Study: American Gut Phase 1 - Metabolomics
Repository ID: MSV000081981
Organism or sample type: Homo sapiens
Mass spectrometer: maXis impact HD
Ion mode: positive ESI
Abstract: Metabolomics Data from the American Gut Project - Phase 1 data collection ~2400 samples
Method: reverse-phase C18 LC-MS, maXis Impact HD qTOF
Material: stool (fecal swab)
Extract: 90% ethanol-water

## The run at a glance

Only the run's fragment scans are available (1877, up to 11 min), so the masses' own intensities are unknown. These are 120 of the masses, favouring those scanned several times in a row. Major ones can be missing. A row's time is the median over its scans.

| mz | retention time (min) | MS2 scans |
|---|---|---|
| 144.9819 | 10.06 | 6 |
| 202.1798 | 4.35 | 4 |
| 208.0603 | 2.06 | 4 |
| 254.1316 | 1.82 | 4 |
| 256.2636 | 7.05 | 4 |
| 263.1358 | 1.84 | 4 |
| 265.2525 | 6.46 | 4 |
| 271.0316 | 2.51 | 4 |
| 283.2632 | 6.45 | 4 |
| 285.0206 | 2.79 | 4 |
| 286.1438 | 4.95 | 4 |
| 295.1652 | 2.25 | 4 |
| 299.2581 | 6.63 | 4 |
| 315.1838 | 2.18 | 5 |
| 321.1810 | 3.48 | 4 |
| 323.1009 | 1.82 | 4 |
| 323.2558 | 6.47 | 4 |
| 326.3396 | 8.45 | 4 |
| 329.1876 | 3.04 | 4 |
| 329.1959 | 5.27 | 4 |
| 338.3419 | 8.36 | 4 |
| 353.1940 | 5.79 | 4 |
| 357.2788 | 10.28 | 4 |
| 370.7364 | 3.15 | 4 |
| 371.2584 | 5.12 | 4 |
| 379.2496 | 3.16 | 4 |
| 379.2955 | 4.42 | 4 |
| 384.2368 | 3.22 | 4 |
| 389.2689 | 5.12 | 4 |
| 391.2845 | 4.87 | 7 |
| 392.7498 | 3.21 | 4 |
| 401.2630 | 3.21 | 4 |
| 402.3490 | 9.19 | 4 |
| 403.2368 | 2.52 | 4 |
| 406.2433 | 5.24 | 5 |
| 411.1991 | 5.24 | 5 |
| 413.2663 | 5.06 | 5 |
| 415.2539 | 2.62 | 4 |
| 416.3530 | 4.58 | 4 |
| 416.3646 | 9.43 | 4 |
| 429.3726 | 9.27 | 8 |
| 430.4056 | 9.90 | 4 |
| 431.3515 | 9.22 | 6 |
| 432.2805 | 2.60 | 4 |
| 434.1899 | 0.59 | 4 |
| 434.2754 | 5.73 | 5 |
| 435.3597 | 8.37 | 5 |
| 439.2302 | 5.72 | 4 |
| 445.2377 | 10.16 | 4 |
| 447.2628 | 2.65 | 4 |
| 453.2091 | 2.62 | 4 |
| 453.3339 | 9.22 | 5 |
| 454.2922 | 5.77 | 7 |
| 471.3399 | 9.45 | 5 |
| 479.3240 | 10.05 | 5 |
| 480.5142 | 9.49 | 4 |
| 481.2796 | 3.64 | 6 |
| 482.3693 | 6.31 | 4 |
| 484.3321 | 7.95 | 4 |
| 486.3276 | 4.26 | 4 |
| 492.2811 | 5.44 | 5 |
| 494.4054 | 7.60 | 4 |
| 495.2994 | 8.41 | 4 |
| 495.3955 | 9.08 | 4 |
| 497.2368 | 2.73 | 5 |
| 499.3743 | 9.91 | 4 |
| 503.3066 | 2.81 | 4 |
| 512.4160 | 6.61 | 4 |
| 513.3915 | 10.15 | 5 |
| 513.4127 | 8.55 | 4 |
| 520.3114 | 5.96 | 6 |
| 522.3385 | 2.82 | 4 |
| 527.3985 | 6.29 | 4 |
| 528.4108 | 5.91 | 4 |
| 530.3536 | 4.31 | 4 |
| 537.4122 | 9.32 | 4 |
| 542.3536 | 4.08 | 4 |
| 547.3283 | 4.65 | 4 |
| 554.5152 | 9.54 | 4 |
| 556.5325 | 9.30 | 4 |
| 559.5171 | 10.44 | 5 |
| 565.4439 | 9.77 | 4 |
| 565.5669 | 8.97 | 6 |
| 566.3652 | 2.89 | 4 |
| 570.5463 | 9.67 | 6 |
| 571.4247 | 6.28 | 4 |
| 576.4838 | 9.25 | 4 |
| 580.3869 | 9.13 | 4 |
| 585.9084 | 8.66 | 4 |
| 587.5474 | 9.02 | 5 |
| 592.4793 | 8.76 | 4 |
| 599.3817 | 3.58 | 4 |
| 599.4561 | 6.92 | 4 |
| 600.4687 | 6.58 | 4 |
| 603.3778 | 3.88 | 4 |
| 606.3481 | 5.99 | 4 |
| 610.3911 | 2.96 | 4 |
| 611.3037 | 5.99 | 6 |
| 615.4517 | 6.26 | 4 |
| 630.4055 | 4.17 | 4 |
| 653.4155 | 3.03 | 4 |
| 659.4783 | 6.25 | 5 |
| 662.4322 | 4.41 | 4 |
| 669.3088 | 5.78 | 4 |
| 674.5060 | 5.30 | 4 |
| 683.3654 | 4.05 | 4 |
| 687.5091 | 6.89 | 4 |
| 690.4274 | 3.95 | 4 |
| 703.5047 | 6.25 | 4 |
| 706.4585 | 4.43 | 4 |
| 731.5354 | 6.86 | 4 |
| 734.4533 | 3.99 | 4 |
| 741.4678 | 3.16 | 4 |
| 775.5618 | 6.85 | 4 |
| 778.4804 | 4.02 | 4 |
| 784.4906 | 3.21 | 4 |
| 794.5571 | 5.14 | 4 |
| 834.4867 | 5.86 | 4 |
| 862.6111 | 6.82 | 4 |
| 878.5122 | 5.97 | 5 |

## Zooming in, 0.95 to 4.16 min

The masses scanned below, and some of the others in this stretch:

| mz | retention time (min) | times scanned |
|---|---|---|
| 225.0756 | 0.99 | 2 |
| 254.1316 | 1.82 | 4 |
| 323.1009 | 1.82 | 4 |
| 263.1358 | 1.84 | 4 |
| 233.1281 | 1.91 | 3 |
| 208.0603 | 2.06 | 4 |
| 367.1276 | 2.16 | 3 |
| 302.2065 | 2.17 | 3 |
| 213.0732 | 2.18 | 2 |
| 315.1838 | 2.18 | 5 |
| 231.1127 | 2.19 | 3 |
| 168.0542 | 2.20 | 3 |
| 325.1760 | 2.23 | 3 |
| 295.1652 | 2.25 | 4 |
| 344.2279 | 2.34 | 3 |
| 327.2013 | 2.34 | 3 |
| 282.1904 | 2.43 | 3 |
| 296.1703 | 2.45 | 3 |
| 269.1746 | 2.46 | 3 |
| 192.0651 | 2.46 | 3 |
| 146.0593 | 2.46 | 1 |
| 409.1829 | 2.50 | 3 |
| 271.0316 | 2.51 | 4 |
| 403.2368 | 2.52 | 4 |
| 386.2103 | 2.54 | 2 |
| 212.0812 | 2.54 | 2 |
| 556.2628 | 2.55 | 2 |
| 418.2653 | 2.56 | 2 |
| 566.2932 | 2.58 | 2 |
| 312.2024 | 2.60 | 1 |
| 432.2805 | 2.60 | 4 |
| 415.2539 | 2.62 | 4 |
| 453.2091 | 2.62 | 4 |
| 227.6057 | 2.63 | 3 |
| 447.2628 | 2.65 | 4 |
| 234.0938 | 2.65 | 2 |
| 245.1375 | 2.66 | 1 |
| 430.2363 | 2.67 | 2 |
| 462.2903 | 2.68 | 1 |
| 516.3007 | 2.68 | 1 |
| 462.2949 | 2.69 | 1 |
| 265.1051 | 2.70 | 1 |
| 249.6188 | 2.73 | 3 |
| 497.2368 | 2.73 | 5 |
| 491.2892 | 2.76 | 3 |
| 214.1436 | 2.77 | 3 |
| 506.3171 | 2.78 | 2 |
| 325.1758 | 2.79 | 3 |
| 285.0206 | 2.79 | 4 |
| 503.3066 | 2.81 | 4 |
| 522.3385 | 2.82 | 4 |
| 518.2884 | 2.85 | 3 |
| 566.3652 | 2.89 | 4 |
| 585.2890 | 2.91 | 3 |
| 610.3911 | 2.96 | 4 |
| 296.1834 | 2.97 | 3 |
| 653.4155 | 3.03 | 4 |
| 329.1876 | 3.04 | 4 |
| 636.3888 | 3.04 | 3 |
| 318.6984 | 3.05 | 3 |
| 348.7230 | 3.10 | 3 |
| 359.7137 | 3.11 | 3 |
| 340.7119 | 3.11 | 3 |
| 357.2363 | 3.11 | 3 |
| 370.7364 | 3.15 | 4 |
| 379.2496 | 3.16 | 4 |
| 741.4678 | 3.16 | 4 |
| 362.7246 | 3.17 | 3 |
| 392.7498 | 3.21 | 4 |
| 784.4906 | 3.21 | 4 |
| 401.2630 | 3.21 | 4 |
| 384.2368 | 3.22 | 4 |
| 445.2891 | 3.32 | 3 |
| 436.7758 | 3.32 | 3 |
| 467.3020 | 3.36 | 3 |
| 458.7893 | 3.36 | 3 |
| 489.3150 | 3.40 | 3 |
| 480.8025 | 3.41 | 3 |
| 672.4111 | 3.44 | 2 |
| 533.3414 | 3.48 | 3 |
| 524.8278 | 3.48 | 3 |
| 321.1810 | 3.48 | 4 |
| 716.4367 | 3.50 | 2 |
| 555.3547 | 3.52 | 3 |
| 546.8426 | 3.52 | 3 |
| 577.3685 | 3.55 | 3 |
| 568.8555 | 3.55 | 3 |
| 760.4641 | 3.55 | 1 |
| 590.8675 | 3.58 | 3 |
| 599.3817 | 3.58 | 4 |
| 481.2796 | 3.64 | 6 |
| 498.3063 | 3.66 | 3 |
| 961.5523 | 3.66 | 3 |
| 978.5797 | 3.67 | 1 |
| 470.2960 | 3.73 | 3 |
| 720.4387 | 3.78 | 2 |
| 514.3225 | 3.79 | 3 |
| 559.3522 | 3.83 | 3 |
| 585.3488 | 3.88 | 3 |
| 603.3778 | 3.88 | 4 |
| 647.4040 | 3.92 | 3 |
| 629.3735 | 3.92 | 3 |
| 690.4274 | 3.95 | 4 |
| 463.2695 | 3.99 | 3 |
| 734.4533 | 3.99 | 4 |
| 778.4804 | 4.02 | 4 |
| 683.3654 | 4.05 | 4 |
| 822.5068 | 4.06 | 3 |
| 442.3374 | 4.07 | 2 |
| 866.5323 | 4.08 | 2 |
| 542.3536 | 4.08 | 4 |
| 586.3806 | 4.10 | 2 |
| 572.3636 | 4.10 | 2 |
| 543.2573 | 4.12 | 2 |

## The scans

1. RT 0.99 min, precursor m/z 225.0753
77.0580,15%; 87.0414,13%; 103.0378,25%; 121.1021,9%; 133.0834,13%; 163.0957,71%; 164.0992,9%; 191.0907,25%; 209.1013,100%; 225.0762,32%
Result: Best ion formula, uncertain: C11H13O5+. This ion alone may not settle the call. Much of the strong signal is not assigned to this ion.

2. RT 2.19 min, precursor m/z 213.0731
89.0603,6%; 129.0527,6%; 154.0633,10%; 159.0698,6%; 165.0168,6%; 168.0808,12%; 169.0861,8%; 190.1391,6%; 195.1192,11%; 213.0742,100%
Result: Best ion formula, uncertain: C8H14NaO5+.

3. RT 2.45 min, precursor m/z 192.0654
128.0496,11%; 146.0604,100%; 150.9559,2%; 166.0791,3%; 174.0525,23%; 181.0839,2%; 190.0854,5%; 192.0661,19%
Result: [M+H]+ of C10H9NO3; best candidate, uncertain: (2-oxo-2,3-dihydro-1H-indol-3-yl)acetic acid, O=C(O)CC1C(O)=Nc2ccccc21. This scan alone may not settle the call. (p = 0.57).
Ranked candidates for C10H9NO3 [M+H]+:
- (2-oxo-2,3-dihydro-1H-indol-3-yl)acetic acid, O=C(O)CC1C(O)=Nc2ccccc21 (57%)
- 5-hydroxyindole-3-acetic acid, O=C(O)Cc1c[nH]c2ccc(O)cc12 (4%)
- other (39%)
Peak formulas, by exact mass:
- m/z 128.0496 C9H6N+ (CH2O2 + H2O lost)
- m/z 146.0604 C9H8NO+ (CH2O2 lost)
- m/z 192.0661 C10H10NO3+ precursor

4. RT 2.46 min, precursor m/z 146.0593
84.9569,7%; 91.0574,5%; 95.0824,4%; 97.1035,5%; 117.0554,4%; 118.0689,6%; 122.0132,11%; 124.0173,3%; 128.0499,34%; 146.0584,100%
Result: Ion formula C9H8NO+; adduct and structure open. This scan alone may not settle the call.

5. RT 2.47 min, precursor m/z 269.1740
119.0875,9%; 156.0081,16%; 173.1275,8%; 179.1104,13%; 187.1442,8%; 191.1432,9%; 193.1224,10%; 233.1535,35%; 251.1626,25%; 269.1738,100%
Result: Ion formula C15H25O4+; adduct and structure open.

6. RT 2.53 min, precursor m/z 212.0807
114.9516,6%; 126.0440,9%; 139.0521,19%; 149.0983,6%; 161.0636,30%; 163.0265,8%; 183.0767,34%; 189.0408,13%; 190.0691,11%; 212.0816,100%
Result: Best ion formula, uncertain: C12H10N3O+. This scan alone may not settle the call. Much of the strong signal is not assigned to this ion.

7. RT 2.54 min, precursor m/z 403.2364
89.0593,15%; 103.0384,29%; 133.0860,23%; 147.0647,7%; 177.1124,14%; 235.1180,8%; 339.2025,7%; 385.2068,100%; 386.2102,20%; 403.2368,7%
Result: Probably not a sample metabolite as such: magnesium adduct ion, MgC14H36N4O6Na+. (p = 0.73)

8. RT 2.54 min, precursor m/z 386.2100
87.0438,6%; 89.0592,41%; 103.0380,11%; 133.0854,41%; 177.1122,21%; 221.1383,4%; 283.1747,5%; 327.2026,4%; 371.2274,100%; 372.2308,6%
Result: Probably not a sample metabolite as such: magnesium adduct ion, MgC13H34N2O9+. This scan alone may not settle the call. (p = 0.64)

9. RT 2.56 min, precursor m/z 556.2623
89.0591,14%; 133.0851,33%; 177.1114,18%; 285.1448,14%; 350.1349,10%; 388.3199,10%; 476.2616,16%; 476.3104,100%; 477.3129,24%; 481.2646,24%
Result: Best ion formula, uncertain: C20H46NO14S+. The call may need more than this one scan.

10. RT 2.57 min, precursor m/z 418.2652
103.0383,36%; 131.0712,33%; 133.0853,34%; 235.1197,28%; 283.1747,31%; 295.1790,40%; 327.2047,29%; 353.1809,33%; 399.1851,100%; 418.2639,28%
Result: Low-mass fragments fit 103.0383 C4H7O3+. No confident formula. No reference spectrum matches.

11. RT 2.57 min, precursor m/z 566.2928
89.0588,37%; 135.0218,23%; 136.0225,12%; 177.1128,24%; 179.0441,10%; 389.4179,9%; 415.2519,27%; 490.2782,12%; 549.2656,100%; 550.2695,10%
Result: Precursor loses NH3 to 549.2656. Low-mass fragments fit 89.0588 C4H9O2+. Often a marker: 89.0588 (polyethylene glycol unit); isomers are possible. No confident formula. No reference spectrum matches.

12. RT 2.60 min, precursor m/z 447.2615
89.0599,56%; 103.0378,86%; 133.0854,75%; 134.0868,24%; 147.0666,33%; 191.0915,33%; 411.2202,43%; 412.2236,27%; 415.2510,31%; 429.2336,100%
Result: Precursor loses H2O + NH3 to 412.2236. Low-mass fragments fit 103.0378 C4H7O3+, 89.0599 C4H9O2+. Often a marker: 89.0599 (polyethylene glycol unit); isomers are possible. No confident formula. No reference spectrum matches.

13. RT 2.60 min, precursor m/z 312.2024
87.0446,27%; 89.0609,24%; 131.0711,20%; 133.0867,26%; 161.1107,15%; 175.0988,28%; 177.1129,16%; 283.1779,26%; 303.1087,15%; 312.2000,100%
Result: Best ion formula, uncertain: C13H30NO7+. This scan alone may not settle the call.

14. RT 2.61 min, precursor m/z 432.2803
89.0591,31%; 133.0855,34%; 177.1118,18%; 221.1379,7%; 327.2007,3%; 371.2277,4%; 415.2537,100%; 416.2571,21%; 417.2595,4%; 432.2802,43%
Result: Likely Nonaethylene glycol, OCCOCCOCCOCCOCCOCCOCCOCCOCCO (C18H38O10, [M+NH4]+). (p = 0.87).
Ranked candidates for C18H38O10 [M+NH4]+:
- Nonaethylene glycol, OCCOCCOCCOCCOCCOCCOCCOCCOCCO (87%)
- other (13%)
Peak formulas, by exact mass:
- m/z 89.0591 C4H9O2+
- m/z 133.0855 C6H13O3+
- m/z 177.1118 C8H17O4+
- m/z 221.1379 C10H21O5+
- m/z 415.2537 C18H39O10+ (NH3 lost)
- m/z 432.2802 C18H42NO10+ precursor

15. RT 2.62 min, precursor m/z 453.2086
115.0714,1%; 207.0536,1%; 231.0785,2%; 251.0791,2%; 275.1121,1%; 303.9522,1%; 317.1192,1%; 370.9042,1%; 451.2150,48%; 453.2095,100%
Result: Comes out with scan 14, and together they fit one molecule, C18H38O10, as [M+NH4]+ there and [M+K]+ here. So this ion is probably C18H38KO10+.

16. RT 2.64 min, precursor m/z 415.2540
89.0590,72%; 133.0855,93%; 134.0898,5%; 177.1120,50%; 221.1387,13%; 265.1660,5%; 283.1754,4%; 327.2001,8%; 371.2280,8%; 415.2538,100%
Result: Appears at about the same time as scan 14, and together they fit one molecule, C18H38O10, as [M+NH4]+ there and [M+H]+ here. Level 2: Nonaethylene glycol | C18H38O10 | [M+H]+ | OCCOCCOCCOCCOCCOCCOCCOCCOCCO.
Peak formulas, by exact mass:
- m/z 89.0590 C4H9O2+
- m/z 133.0855 C6H13O3+
- m/z 177.1120 C8H17O4+
- m/z 221.1387 C10H21O5+
- m/z 283.1754 C12H27O7+
- m/z 327.2001 C14H31O8+ (C4H8O2 lost)
- m/z 371.2280 C16H35O9+ (C2H4O lost)
- m/z 415.2538 C18H39O10+ precursor

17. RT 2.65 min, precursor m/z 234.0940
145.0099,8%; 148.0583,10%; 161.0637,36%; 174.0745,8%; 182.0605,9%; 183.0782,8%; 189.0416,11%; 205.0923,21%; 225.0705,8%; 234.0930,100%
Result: No confident formula. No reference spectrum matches.

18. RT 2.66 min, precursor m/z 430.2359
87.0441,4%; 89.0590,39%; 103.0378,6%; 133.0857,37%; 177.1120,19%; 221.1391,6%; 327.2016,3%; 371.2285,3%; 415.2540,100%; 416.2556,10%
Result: Low-mass fragments fit 103.0378 C4H7O3+, 89.0590 C4H9O2+. Often a marker: 89.0590 (polyethylene glycol unit); isomers are possible. No confident formula. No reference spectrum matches.

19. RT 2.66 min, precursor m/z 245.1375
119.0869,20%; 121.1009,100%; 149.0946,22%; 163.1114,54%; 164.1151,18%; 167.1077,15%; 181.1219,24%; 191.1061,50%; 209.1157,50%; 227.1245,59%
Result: Best ion formula, uncertain: C12H21O5+. This scan alone may not settle the call. (p = 0.86).
Peak formulas, by exact mass:
- m/z 121.1009 C9H13+
- m/z 163.1114 C11H15O+
- m/z 181.1219 C11H17O2+ (CH2O2 + H2O lost)
- m/z 191.1061 C12H15O2+ (3 H2O lost)
- m/z 209.1157 C12H17O3+ (2 H2O lost)

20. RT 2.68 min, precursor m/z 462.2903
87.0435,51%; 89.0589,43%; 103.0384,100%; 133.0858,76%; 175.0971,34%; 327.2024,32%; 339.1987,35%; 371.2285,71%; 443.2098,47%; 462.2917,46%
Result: Best ion formula, uncertain: C19H44NO11+. This scan alone may not settle the call. (p = 0.88).
Peak formulas, by exact mass:
- m/z 87.0435 C4H7O2+
- m/z 89.0589 C4H9O2+
- m/z 103.0384 C4H7O3+
- m/z 133.0858 C6H13O3+
- m/z 175.0971 C8H15O4+
- m/z 327.2024 C14H31O8+
- m/z 371.2285 C16H35O9+ (C3H9NO2 lost)
- m/z 462.2917 C19H44NO11+ precursor

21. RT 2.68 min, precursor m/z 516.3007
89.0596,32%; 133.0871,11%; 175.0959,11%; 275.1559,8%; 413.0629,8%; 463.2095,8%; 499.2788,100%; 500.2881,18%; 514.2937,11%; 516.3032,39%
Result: Best ion formula, uncertain: C22H46NO12+. This scan alone may not settle the call.

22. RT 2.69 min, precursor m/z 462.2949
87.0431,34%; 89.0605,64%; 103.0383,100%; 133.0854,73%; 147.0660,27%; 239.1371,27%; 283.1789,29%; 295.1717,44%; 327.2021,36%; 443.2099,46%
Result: Low-mass fragments fit 103.0383 C4H7O3+, 89.0605 C4H9O2+, 87.0431 C4H7O2+. Often a marker: 89.0605 (polyethylene glycol unit); isomers are possible. No confident formula. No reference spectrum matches.

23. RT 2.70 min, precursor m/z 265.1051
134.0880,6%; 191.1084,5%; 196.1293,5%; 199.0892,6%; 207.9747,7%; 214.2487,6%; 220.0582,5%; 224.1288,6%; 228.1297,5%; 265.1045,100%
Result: Ion formula C12H18NaO5+; adduct and structure open. This ion alone may not settle the call.

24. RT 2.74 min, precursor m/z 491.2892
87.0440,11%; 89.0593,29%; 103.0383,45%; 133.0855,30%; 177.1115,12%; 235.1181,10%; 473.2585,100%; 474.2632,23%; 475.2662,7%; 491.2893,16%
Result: Best ion formula, uncertain: C28H44O5P+. The call may need more than this one scan.

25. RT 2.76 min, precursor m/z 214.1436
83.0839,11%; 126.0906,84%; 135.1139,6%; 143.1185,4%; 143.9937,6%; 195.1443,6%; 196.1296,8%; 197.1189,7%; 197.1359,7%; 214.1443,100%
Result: Ion formula C11H20NO3+; adduct and structure open. This scan alone may not settle the call. (p = 0.98).
Peak formulas, by exact mass:
- m/z 126.0906 C7H12NO+ (C4H8O2 lost)
- m/z 214.1443 C11H20NO3+ precursor

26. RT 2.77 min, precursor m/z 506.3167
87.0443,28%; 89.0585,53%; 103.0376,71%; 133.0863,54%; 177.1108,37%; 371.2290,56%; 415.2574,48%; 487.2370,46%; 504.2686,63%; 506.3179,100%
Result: Best ion formula, uncertain: C21H48NO12+. This scan alone may not settle the call. (p = 0.85).
Peak formulas, by exact mass:
- m/z 87.0443 C4H7O2+
- m/z 89.0585 C4H9O2+
- m/z 133.0863 C6H13O3+
- m/z 177.1108 C8H17O4+
- m/z 415.2574 C21H37NO7+•
- m/z 506.3179 C21H48NO12+ precursor

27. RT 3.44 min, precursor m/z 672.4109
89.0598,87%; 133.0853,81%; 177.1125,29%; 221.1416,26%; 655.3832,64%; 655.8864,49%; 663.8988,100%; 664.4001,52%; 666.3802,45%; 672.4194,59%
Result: Precursor loses NH3 to 655.3832. Low-mass fragments fit 89.0598 C4H9O2+. Often a marker: 89.0598 (polyethylene glycol unit); isomers are possible. No confident formula. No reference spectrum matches.

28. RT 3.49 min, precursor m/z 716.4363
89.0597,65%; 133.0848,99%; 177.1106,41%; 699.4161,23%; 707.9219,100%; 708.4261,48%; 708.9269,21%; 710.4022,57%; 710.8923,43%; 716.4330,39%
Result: Low-mass fragments fit 89.0597 C4H9O2+. Often a marker: 89.0597 (polyethylene glycol unit); isomers are possible. No confident formula. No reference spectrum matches.

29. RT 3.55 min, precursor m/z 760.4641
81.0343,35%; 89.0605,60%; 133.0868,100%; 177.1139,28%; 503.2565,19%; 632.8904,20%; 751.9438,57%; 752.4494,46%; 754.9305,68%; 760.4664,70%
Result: Low-mass fragments fit 89.0605 C4H9O2+, 81.0343 C5H5O+. Often a marker: 89.0605 (polyethylene glycol unit); isomers are possible. No confident formula. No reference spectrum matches.

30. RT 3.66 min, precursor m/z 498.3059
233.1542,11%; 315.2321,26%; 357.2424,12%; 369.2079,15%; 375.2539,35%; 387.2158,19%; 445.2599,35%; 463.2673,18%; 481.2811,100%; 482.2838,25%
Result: Likely formula C26H40O8 ([M+NH4]+, ion C26H44NO8+). (p = 0.76).
Peak formulas, by exact mass:
- m/z 233.1542 C15H21O2+
- m/z 315.2321 C21H31O2+
- m/z 357.2424 C23H33O3+
- m/z 375.2539 C23H35O4+
- m/z 387.2158 C23H31O5+
- m/z 445.2599 C26H37O6+ (2 H2O + NH3 lost)
- m/z 463.2673 C26H39O7+ (H2O + NH3 lost)
- m/z 481.2811 C26H41O8+ (NH3 lost)

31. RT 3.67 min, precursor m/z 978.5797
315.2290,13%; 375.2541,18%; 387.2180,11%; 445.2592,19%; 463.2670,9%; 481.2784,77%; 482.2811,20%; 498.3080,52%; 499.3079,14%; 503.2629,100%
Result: Comes out with scan 30, and together they fit one molecule, C26H40O8, as [M+NH4]+ there and [2M+NH4]+ here. That would make the ion C52H84NO16+.
Peak formulas, by exact mass:
- m/z 375.2541 C23H35O4+
- m/z 445.2592 C26H37O6+
- m/z 463.2670 C26H39O7+
- m/z 481.2784 C26H41O8+
- m/z 498.3080 C26H44NO8+
- m/z 503.2629 C28H39O8+

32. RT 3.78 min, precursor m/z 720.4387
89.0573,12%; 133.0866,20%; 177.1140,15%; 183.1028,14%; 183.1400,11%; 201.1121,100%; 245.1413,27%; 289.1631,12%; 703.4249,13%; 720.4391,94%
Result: Ion formula C32H66NO16+; adduct and structure open. This scan alone may not settle the call. (p = 0.92).
Peak formulas, by exact mass:
- m/z 133.0866 C6H13O3+
- m/z 177.1140 C11H15NO+•
- m/z 183.1028 C13H13N+•
- m/z 201.1121 C10H17O4+
- m/z 245.1413 C15H19NO2+•
- m/z 289.1631 C14H25O6+
- m/z 720.4391 C32H66NO16+ precursor

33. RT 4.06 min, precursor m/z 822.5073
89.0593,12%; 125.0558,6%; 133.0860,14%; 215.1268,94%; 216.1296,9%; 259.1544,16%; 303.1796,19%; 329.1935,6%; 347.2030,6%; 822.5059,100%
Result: Likely formula C37H72O18 ([M+NH4]+, ion C37H76NO18+). (p = 0.88).
Ranked candidates for C37H72O18 [M+NH4]+:
- O=C(O)CCCCCCCC(=O)OCCOCCOCCOCCOCCOCCOCCOCCOCCOCCOCCOCCOCCOCCO (in silico) (19%)
- other (81%)
Peak formulas, by exact mass:
- m/z 89.0593 C4H9O2+
- m/z 133.0860 C6H13O3+
- m/z 215.1268 C11H19O4+
- m/z 259.1544 C13H23O5+
- m/z 303.1796 C15H27O6+
- m/z 329.1935 C17H29O6+
- m/z 822.5059 C37H76NO18+ precursor

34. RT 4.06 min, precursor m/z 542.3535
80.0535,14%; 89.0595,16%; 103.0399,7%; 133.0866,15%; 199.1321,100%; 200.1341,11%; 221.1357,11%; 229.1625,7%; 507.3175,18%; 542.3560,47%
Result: Best ion formula, uncertain: C25H52NO11+. This scan alone may not settle the call. (p = 0.81).
Peak formulas, by exact mass:
- m/z 89.0595 C4H9O2+
- m/z 133.0866 C6H13O3+
- m/z 199.1321 C11H19O3+
- m/z 507.3175 C25H47O10+ (H2O + NH3 lost)
- m/z 542.3560 C25H52NO11+ precursor

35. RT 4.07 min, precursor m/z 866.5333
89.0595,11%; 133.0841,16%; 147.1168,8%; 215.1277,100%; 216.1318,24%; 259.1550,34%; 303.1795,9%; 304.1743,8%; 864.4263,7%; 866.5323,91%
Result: Likely formula C39H76O19 ([M+NH4]+, ion C39H80NO19+). This scan alone may not settle the call. (p = 0.89).
Ranked candidates for C39H76O19 [M+NH4]+:
- O=C(O)CCCCCCCC(=O)OCCOCCOCCOCCOCCOCCOCCOCCOCCOCCOCCOCCOCCOCCOCCO (in silico) (17%)
- other (83%)
Peak formulas, by exact mass:
- m/z 89.0595 C4H9O2+
- m/z 147.1168 C11H15+
- m/z 215.1277 C11H19O4+
- m/z 259.1550 C13H23O5+
- m/z 303.1795 C15H27O6+
- m/z 304.1743 C14H26NO6+
- m/z 866.5323 C39H80NO19+ precursor

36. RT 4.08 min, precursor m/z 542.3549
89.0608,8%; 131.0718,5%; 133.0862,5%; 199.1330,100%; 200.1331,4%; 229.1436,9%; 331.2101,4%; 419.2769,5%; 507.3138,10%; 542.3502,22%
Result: Best ion formula, uncertain: C25H52NO11+. This scan alone may not settle the call. (p = 0.80).
Peak formulas, by exact mass:
- m/z 133.0862 C6H13O3+
- m/z 199.1330 C11H19O3+
- m/z 229.1436 C12H21O4+
- m/z 507.3138 C25H47O10+ (H2O + NH3 lost)
- m/z 542.3502 C25H52NO11+ precursor

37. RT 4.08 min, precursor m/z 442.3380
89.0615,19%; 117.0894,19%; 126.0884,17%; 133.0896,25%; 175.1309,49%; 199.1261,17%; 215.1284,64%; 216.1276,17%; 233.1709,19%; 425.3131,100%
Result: Best ion formula, uncertain: C21H48NO8+. This scan alone may not settle the call. Much of the strong signal is not assigned to this ion.

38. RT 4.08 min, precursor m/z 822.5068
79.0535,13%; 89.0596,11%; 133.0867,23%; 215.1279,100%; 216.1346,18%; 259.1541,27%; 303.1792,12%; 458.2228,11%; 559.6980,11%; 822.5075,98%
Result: Likely formula C37H72O18 ([M+NH4]+, ion C37H76NO18+). This scan alone may not settle the call. (p = 0.86).
Ranked candidates for C37H72O18 [M+NH4]+:
- O=C(O)CCCCCCCC(=O)OCCOCCOCCOCCOCCOCCOCCOCCOCCOCCOCCOCCOCCOCCO (in silico) (16%)
- other (84%)
Peak formulas, by exact mass:
- m/z 79.0535 C6H7+
- m/z 89.0596 C4H9O2+
- m/z 215.1279 C11H19O4+
- m/z 259.1541 C13H23O5+
- m/z 303.1792 C15H27O6+
- m/z 458.2228 C18H36NO12+
- m/z 822.5075 C37H76NO18+ precursor

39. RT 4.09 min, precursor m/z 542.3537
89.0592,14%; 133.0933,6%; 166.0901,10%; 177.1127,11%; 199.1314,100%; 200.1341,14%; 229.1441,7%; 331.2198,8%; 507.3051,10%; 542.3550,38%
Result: Best ion formula, uncertain: C25H52NO11+. This scan alone may not settle the call. (p = 0.81).
Peak formulas, by exact mass:
- m/z 89.0592 C4H9O2+
- m/z 177.1127 C8H17O4+
- m/z 199.1314 C11H19O3+
- m/z 229.1441 C12H21O4+
- m/z 542.3550 C25H52NO11+ precursor

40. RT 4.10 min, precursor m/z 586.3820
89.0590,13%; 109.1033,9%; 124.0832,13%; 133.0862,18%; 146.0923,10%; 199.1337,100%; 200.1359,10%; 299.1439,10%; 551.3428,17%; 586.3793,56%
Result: Likely formula C27H52O12 ([M+NH4]+, ion C27H56NO12+). This scan alone may not settle the call. (p = 0.73).
Peak formulas, by exact mass:
- m/z 89.0590 C4H9O2+
- m/z 133.0862 C6H13O3+
- m/z 199.1337 C11H19O3+
- m/z 299.1439 C22H19O+
- m/z 551.3428 C27H51O11+ (H2O + NH3 lost)
- m/z 586.3793 C27H56NO12+ precursor

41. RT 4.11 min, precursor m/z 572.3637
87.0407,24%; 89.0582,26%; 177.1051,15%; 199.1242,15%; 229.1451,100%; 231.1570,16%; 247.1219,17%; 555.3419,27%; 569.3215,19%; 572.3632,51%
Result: Best ion formula, uncertain: C26H54NO12+. This scan alone may not settle the call.

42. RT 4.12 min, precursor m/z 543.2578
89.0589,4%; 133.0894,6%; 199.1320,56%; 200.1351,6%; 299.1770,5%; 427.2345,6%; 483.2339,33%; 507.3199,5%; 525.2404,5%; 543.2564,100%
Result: Best ion formula, uncertain: C28H40NaO9+. (p = 0.58).
Peak formulas, by exact mass:
- m/z 89.0589 C4H9O2+
- m/z 199.1320 C11H19O3+
- m/z 427.2345 C22H35O8+
- m/z 483.2339 C26H36NaO7+ (C2H4O2 lost)
- m/z 543.2564 C28H40NaO9+ precursor

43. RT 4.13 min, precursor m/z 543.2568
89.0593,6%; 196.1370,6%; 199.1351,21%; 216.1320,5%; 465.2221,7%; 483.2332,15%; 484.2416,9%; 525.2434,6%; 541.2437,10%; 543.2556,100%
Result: Precursor loses H2O to 525.2434, C2H4O2 to 483.2332. Low-mass fragments fit 89.0593 C4H9O2+. Often a marker: 89.0593 (polyethylene glycol unit); isomers are possible. No confident formula. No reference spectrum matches.

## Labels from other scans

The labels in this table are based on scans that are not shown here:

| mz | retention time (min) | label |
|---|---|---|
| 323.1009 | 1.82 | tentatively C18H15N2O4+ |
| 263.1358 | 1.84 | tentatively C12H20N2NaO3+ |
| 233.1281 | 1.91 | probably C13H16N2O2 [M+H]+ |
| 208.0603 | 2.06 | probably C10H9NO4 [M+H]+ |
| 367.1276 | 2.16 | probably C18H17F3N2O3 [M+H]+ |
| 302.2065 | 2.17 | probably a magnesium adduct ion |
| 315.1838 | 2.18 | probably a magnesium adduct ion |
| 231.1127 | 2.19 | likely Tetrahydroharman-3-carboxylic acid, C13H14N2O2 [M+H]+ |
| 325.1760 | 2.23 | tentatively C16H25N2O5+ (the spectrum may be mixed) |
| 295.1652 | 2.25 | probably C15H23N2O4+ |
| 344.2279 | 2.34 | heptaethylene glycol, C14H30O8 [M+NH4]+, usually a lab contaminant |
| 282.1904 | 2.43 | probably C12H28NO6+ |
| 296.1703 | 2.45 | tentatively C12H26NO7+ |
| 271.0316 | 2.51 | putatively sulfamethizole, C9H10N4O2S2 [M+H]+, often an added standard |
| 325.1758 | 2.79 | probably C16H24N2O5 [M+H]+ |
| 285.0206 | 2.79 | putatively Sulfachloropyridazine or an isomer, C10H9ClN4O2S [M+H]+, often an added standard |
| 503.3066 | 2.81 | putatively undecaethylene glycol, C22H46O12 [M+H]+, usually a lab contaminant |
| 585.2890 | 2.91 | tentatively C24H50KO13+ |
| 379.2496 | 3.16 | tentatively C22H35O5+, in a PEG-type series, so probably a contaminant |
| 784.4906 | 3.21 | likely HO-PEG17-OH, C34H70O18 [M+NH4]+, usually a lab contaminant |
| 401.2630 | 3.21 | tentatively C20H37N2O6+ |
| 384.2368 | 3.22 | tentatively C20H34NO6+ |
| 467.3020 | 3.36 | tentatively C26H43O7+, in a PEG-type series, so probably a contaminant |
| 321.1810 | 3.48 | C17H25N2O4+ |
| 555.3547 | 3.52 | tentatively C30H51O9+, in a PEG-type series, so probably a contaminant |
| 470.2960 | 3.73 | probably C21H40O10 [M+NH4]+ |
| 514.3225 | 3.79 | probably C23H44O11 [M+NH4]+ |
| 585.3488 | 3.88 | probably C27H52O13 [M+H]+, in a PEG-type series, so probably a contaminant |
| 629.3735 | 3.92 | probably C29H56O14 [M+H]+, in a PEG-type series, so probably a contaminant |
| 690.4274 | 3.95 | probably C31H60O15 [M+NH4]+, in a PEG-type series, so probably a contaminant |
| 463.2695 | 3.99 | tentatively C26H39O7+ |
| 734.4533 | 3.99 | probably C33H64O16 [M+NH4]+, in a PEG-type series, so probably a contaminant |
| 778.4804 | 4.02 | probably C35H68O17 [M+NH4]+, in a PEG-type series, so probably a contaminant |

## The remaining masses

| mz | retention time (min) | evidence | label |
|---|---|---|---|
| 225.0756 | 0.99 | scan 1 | tentatively C11H13O5+ (the spectrum may be mixed) |
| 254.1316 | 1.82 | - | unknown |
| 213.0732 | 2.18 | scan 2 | tentatively C8H14NaO5+ |
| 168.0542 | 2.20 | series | probably an ethoxylated polymer, one of a series 44.026 Da apart in neutral mass |
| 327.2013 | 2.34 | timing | probably [M+H]+ of the molecule that gives 344.2279 (heptaethylene glycol), usually a lab contaminant |
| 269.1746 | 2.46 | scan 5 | probably C15H25O4+ |
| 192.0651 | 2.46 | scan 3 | tentatively (2-oxo-2,3-dihydro-1H-indol-3-yl)acetic acid, C10H9NO3 [M+H]+ |
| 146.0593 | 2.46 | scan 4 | probably C9H8NO+ |
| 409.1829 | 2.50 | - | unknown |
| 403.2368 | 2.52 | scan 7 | probably a magnesium adduct ion |
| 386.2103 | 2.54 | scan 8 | probably a magnesium adduct ion, in a PEG-type series, so probably a contaminant |
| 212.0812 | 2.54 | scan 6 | tentatively C12H10N3O+ (the spectrum may be mixed) |
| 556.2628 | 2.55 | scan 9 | tentatively C20H46NO14S+ |
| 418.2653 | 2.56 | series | probably an ethoxylated polymer, one of a series 44.026 Da apart in neutral mass |
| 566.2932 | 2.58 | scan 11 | unknown |
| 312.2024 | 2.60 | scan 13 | tentatively C13H30NO7+ |
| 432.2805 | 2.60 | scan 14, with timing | probably [M+NH4]+ of the molecule that gives 415.2539 (putatively Nonaethylene glycol), usually a lab contaminant |
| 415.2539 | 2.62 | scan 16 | putatively Nonaethylene glycol, C18H38O10 [M+H]+, usually a lab contaminant |
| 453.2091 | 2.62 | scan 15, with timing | probably [M+K]+ of the molecule that gives 415.2539 (putatively Nonaethylene glycol), usually a lab contaminant |
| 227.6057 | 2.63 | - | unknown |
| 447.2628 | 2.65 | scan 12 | unknown |
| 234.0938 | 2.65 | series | probably an ethoxylated polymer, one of a series 44.026 Da apart in neutral mass |
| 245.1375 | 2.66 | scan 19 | tentatively C12H21O5+ |
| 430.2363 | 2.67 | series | probably an ethoxylated polymer, one of a series 44.026 Da apart in neutral mass |
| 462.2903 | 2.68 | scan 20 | tentatively C19H44NO11+, in a PEG-type series, so probably a contaminant |
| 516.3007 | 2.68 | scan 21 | tentatively C22H46NO12+ |
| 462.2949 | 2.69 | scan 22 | unknown |
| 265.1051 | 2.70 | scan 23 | probably C12H18NaO5+ |
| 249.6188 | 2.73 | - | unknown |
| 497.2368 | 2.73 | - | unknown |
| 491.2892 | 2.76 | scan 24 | tentatively C28H44O5P+ |
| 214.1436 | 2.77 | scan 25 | probably C11H20NO3+ |
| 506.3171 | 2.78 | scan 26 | tentatively C21H48NO12+, in a PEG-type series, so probably a contaminant |
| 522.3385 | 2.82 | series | probably an ethoxylated polymer, one of a series 44.026 Da apart in neutral mass |
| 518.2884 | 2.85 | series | probably an ethoxylated polymer, one of a series 44.026 Da apart in neutral mass |
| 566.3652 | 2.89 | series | probably an ethoxylated polymer, one of a series 44.026 Da apart in neutral mass |
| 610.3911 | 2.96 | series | probably an ethoxylated polymer, one of a series 44.026 Da apart in neutral mass |
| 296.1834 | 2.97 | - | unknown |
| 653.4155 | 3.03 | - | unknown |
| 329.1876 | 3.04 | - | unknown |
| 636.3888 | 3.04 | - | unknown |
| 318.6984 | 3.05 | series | probably an ethoxylated polymer, one of a series 44.026 Da apart in neutral mass |
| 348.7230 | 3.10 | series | probably an ethoxylated polymer, one of a series 44.026 Da apart in neutral mass |
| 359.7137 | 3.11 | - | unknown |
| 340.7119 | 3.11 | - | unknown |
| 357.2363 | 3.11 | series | probably an ethoxylated polymer, one of a series 44.026 Da apart in neutral mass |
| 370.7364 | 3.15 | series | probably an ethoxylated polymer, one of a series 44.026 Da apart in neutral mass |
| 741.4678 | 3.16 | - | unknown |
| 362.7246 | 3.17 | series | probably an ethoxylated polymer, one of a series 44.026 Da apart in neutral mass |
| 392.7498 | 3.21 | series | probably an ethoxylated polymer, one of a series 44.026 Da apart in neutral mass |
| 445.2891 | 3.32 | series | probably an ethoxylated polymer, one of a series 44.026 Da apart in neutral mass |
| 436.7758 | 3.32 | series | probably an ethoxylated polymer, one of a series 44.026 Da apart in neutral mass |
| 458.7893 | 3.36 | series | probably an ethoxylated polymer, one of a series 44.026 Da apart in neutral mass |
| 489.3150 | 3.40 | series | probably an ethoxylated polymer, one of a series 44.026 Da apart in neutral mass |
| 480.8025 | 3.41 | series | probably an ethoxylated polymer, one of a series 44.026 Da apart in neutral mass |
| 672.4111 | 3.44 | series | probably an ethoxylated polymer, one of a series 44.026 Da apart in neutral mass |
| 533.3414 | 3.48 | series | probably an ethoxylated polymer, one of a series 44.026 Da apart in neutral mass |
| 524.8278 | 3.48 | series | probably an ethoxylated polymer, one of a series 44.026 Da apart in neutral mass |
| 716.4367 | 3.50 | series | probably an ethoxylated polymer, one of a series 44.026 Da apart in neutral mass |
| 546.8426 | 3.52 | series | probably an ethoxylated polymer, one of a series 44.026 Da apart in neutral mass |
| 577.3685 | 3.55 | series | probably an ethoxylated polymer, one of a series 44.026 Da apart in neutral mass |
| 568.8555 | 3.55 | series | probably an ethoxylated polymer, one of a series 44.026 Da apart in neutral mass |
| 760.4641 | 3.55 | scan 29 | unknown |
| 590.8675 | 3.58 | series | probably an ethoxylated polymer, one of a series 44.026 Da apart in neutral mass |
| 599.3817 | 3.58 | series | probably an ethoxylated polymer, one of a series 44.026 Da apart in neutral mass |
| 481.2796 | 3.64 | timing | probably [M+H]+ of the molecule that gives 498.3063 (C26H40O8) |
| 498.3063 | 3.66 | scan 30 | probably C26H40O8 [M+NH4]+ |
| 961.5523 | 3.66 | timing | probably [2M+H]+ of the molecule that gives 498.3063 (C26H40O8) |
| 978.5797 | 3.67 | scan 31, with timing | probably [2M+NH4]+ of the molecule that gives 498.3063 (C26H40O8) |
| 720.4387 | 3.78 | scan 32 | probably C32H66NO16+, in a PEG-type series, so probably a contaminant |
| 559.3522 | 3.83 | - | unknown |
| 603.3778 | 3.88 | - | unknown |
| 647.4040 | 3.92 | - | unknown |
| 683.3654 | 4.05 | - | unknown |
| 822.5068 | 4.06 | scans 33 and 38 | probably C37H72O18 [M+NH4]+, in a PEG-type series, so probably a contaminant |
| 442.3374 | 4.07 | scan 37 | tentatively C21H48NO8+ (the spectrum may be mixed) |
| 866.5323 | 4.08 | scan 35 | probably C39H76O19 [M+NH4]+, in a PEG-type series, so probably a contaminant |
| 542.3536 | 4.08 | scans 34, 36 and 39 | tentatively C25H52NO11+, in a PEG-type series, so probably a contaminant |
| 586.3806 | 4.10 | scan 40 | probably C27H52O12 [M+NH4]+, in a PEG-type series, so probably a contaminant |
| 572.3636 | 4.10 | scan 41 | tentatively C26H54NO12+, in a PEG-type series, so probably a contaminant |
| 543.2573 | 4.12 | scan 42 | tentatively C28H40NaO9+ |

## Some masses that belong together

- At 2.34 min, 2 masses probably come from one molecule, heptaethylene glycol (C14H30O8), usually a lab contaminant: 344.2279 [M+NH4]+ and 327.2013 [M+H]+.
- At 2.62 min, 3 masses probably come from one molecule, putatively Nonaethylene glycol (C18H38O10), usually a lab contaminant: 415.2539 [M+H]+, 432.2805 [M+NH4]+ and 453.2091 [M+K]+.
- At 3.66 min, 4 masses probably come from one molecule, C26H40O8: 498.3063 [M+NH4]+, 481.2796 [M+H]+, 961.5523 [2M+H]+ and 978.5797 [2M+NH4]+.